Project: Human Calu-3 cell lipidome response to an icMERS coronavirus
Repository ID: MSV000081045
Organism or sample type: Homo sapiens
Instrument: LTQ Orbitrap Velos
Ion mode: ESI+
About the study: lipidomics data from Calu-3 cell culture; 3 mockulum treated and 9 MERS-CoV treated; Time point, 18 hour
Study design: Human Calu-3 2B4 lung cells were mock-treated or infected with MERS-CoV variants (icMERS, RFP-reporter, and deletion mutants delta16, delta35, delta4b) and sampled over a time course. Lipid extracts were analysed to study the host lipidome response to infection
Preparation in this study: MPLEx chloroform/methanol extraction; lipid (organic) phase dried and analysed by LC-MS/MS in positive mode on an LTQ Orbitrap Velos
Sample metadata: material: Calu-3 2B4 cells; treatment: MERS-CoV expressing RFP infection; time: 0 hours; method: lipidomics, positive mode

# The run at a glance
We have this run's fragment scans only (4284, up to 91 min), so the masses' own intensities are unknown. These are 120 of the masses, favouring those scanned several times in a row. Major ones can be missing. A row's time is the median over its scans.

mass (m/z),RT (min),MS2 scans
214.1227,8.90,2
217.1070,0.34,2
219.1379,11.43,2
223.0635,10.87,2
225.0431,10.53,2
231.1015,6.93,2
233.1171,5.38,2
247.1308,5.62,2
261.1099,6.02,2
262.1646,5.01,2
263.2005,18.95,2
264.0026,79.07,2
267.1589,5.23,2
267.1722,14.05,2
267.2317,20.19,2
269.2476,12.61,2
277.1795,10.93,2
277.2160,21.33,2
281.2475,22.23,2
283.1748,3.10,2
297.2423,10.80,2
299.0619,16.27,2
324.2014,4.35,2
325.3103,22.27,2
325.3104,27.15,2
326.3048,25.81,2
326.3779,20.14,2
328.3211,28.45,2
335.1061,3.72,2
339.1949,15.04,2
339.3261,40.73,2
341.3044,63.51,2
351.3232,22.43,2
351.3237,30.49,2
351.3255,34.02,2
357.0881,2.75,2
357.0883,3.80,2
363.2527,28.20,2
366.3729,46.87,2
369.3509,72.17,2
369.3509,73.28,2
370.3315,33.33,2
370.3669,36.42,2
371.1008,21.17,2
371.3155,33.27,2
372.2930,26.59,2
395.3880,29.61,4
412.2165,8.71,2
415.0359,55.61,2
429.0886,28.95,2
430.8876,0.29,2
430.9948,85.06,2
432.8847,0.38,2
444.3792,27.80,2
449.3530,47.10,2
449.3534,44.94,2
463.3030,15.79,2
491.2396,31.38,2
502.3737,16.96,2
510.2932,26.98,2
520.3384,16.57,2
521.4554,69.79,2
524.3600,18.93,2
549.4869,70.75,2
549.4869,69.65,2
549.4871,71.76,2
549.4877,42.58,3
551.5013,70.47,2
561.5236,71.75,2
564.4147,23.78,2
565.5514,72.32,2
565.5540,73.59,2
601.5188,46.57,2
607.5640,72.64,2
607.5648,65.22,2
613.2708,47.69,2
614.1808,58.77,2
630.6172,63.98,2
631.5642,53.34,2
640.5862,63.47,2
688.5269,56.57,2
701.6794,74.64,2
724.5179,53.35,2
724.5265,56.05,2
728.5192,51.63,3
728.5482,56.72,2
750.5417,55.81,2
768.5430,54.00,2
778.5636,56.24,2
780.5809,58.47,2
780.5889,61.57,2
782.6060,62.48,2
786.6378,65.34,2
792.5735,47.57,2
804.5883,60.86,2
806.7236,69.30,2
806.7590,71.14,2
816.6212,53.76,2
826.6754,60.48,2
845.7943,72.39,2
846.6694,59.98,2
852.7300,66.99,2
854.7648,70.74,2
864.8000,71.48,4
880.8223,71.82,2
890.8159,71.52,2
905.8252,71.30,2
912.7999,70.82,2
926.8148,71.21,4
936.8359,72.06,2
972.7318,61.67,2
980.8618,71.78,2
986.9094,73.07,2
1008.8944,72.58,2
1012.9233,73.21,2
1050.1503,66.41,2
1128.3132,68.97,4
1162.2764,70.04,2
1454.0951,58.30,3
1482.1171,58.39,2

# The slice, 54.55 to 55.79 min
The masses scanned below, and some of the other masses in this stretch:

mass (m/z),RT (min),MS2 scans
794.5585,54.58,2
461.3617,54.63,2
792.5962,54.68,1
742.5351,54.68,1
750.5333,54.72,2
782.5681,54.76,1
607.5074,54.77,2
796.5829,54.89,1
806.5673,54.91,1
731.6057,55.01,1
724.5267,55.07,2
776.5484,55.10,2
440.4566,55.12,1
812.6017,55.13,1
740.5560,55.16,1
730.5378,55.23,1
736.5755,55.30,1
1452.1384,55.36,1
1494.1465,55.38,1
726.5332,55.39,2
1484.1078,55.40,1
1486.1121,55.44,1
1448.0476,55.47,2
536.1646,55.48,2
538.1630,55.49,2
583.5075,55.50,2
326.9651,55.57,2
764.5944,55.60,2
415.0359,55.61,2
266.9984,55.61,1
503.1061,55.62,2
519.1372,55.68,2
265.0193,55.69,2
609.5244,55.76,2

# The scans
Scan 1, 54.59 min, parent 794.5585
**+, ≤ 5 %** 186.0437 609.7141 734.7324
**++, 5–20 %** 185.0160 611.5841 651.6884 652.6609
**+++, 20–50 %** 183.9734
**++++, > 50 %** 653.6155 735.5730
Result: Best ion formula, uncertain: C45H79NO8P+. What was isolated is the M+2 isotope of that ion.

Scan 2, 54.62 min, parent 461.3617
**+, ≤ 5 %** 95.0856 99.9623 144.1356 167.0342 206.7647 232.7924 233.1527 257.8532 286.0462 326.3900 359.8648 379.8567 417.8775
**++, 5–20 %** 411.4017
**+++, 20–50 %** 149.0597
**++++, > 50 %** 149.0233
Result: Best ion formula, uncertain: C29H49O4+. (p = 0.79).
Possible structures for C29H48O4 [M+H]+ (probability):
  1-O-decyl 2-O-undecyl benzene-1,2-dicarboxylate, CCCCCCCCCCCOC(=O)c1ccccc1C(=O)OCCCCCCCCCC 13%
  1-O-decyl 2-O-(9-methyldecyl) benzene-1,2-dicarboxylate, CCCCCCCCCCOC(=O)c1ccccc1C(=O)OCCCCCCCCC(C)C 6%
  2-O-heptan-2-yl 1-O-tetradecyl benzene-1,2-dicarboxylate, CCCCCCCCCCCCCCOC(=O)c1ccccc1C(=O)OC(C)CCCCC 5%
  1-O-hexadecyl 2-O-(3-methylbutyl) benzene-1,2-dicarboxylate, CCCCCCCCCCCCCCCCOC(=O)c1ccccc1C(=O)OCCC(C)C 3%
  not listed 73%
Peaks:
  m/z 95.0856 C7H11+
  m/z 149.0233 C8H5O3+
  m/z 149.0597 C9H9O2+

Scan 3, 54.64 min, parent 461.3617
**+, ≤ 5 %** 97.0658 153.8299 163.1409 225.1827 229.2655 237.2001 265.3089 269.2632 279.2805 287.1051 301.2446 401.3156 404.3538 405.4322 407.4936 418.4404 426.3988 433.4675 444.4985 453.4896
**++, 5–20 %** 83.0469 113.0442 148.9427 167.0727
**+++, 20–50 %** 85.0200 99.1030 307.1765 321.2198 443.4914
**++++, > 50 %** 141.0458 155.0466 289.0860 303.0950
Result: Best ion formula, uncertain: C29H49O4+. This scan alone may not settle the call. Much of the strong signal is not assigned to this ion.

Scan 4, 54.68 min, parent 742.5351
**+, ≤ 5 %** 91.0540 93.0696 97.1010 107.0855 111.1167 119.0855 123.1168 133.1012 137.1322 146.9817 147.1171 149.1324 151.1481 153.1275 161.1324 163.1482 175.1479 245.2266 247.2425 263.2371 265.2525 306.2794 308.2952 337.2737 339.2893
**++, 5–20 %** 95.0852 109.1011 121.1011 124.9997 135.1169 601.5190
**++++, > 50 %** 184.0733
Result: The ion is C41H77NO8P+. (p = 1.00).
Peaks:
  m/z 93.0696 C7H9+
  m/z 95.0852 C7H11+
  m/z 109.1011 C8H13+
  m/z 121.1011 C9H13+
  m/z 123.1168 C9H15+
  m/z 124.9997 C2H6O4P+
  m/z 135.1169 C10H15+
  m/z 184.0733 C5H15NO4P+
  m/z 306.2794 C20H36NO+
  m/z 601.5190 C39H69O4+ (C2H8NO4P lost)

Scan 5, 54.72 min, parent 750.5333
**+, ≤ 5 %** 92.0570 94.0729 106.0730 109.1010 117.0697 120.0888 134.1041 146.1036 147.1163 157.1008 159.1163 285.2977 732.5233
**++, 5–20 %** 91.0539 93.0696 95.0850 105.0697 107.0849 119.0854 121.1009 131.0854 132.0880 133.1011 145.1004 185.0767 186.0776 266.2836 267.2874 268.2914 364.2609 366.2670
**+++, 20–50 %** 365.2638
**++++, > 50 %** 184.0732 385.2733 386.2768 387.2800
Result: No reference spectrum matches. No formula scored well. Small ions: 133.1011 C10H13+, 131.0854 C10H11+, 121.1009 C9H13+, 119.0854 C9H11+, 107.0849 C8H11+, 105.0697 C8H9+, 95.0850 C7H11+, 93.0696 C7H9+, 91.0539 C7H7+.

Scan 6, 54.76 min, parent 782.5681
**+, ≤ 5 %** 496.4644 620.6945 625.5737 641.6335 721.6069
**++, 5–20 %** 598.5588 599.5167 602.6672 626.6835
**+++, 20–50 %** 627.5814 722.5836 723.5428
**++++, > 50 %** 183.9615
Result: Best ion formula, uncertain: C44H81NO8P+. Much of the strong signal is not assigned to this ion.

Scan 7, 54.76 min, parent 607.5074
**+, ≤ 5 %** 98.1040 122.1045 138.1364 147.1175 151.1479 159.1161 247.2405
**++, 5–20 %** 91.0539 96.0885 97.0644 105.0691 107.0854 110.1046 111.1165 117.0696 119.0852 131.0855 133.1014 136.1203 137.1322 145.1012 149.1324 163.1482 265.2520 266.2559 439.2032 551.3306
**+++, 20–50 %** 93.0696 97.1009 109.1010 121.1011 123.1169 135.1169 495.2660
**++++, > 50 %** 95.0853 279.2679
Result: Best ion formula, uncertain: C41H67O3+.
Peaks:
  m/z 91.0539 C7H7+
  m/z 93.0696 C7H9+
  m/z 95.0853 C7H11+
  m/z 97.0644 C6H9O+
  m/z 97.1009 C7H13+
  m/z 105.0691 C8H9+
  m/z 107.0854 C8H11+
  m/z 109.1010 C8H13+
  m/z 111.1165 C8H15+
  m/z 117.0696 C9H9+
  m/z 119.0852 C9H11+
  m/z 121.1011 C9H13+
  m/z 123.1169 C9H15+
  m/z 131.0855 C10H11+
  m/z 133.1014 C10H13+
  m/z 135.1169 C10H15+
  m/z 137.1322 C10H17+
  m/z 145.1012 C11H13+
  m/z 149.1324 C11H17+
  m/z 151.1479 C11H19+
  m/z 159.1161 C12H15+
  m/z 163.1482 C12H19+
  m/z 265.2520 C18H33O+
  m/z 279.2679 C19H35O+

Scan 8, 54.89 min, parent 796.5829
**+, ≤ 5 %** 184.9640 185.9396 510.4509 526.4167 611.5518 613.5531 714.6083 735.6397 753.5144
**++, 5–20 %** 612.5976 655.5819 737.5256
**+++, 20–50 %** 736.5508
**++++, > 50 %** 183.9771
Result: Best ion formula, uncertain: C45H83NO8P+.

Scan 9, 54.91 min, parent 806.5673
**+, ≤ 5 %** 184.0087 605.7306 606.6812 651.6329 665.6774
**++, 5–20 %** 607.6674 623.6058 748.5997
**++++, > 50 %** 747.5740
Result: Best ion formula, uncertain: C46H81NO8P+.

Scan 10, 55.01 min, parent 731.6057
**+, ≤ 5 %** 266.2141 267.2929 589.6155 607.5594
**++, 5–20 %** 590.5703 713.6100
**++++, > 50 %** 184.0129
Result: Best ion formula, uncertain: C41H84N2O6P+. This scan alone may not settle the call. (p = 0.87)

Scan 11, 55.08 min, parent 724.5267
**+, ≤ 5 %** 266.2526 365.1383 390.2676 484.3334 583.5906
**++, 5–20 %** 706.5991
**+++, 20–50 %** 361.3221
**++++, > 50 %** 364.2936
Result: Best ion formula, uncertain: C41H75NO7P+. This scan alone may not settle the call.

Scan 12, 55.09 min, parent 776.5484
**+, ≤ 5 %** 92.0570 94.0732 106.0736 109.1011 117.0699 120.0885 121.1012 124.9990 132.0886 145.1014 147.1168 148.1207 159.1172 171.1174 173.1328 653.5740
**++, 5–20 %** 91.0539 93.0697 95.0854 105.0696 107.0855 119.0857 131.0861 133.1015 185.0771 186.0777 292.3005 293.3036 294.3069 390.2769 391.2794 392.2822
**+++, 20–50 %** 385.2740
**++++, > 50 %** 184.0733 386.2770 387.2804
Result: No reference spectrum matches. No formula scored well. Small ions: 133.1015 C10H13+, 131.0861 C10H11+, 119.0857 C9H11+, 107.0855 C8H11+, 105.0696 C8H9+, 95.0854 C7H11+, 93.0697 C7H9+, 91.0539 C7H7+.

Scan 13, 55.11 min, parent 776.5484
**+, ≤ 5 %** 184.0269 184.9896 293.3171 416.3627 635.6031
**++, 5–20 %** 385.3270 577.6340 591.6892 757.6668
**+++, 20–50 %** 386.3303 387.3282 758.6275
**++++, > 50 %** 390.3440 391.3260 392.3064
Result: Best ion formula, uncertain: C45H77NO7P+. What was isolated is the M+2 isotope of that ion.

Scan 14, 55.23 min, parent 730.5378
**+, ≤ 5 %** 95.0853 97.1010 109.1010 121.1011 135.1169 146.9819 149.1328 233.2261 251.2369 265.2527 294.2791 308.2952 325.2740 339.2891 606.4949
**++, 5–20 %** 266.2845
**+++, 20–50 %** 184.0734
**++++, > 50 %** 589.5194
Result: The ion is C40H77NO8P+. (p = 0.99). Class: Glycerophospholipids.
Peaks:
  m/z 184.0734 C5H15NO4P+
  m/z 251.2369 C17H31O+
  m/z 265.2527 C18H33O+
  m/z 266.2845 C18H36N+
  m/z 589.5194 C38H69O4+ (C2H8NO4P lost)

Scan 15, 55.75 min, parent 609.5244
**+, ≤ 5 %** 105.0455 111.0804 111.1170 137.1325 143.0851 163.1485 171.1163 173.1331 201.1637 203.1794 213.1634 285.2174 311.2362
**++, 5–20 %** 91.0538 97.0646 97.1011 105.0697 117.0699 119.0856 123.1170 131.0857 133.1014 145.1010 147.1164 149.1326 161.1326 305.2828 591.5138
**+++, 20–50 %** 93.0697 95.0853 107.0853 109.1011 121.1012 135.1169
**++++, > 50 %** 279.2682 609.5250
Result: Level 4: C41H68O3 | [M+H]+.
Peaks:
  m/z 91.0538 C7H7+
  m/z 93.0697 C7H9+
  m/z 95.0853 C7H11+
  m/z 97.0646 C6H9O+
  m/z 97.1011 C7H13+
  m/z 105.0697 C8H9+
  m/z 107.0853 C8H11+
  m/z 109.1011 C8H13+
  m/z 117.0699 C9H9+
  m/z 119.0856 C9H11+
  m/z 121.1012 C9H13+
  m/z 123.1170 C9H15+
  m/z 131.0857 C10H11+
  m/z 133.1014 C10H13+
  m/z 135.1169 C10H15+
  m/z 145.1010 C11H13+
  m/z 147.1164 C11H15+
  m/z 149.1326 C11H17+
  m/z 161.1326 C12H17+
  m/z 163.1485 C12H19+
  m/z 203.1794 C15H23+
  m/z 279.2682 C19H35O+
  m/z 305.2828 C21H37O+
  m/z 591.5138 C41H67O2+ (H2O lost)
  m/z 609.5250 C41H69O3+ precursor

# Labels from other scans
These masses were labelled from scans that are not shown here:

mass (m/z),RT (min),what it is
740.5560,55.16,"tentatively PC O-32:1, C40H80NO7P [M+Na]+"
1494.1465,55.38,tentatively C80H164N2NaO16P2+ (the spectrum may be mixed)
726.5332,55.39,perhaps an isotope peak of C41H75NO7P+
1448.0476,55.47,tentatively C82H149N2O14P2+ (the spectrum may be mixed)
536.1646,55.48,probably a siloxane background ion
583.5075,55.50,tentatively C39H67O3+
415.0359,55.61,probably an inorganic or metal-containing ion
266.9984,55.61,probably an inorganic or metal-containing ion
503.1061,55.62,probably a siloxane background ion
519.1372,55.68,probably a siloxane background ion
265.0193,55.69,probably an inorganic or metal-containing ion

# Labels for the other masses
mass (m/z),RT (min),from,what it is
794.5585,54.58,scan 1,perhaps an isotope peak of C45H79NO8P+
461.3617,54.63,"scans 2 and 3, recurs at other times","tentatively C29H49O4+ (perhaps background, or a peak's tail)"
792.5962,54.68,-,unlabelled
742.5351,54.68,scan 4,C41H77NO8P+
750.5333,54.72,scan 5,unlabelled
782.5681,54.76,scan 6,tentatively C44H81NO8P+ (the spectrum may be mixed)
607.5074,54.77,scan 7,tentatively C41H67O3+
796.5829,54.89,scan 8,tentatively C45H83NO8P+
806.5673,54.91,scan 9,tentatively C46H81NO8P+
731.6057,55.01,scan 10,tentatively C41H84N2O6P+
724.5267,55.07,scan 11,tentatively C41H75NO7P+
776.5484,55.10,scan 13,perhaps an isotope peak of C45H77NO7P+
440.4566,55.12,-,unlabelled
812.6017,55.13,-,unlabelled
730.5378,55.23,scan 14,C40H77NO8P+
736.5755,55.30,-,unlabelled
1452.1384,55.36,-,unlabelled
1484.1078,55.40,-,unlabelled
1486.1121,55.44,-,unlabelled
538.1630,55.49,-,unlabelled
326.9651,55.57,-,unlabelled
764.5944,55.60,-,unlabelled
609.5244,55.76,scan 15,probably C41H68O3 [M+H]+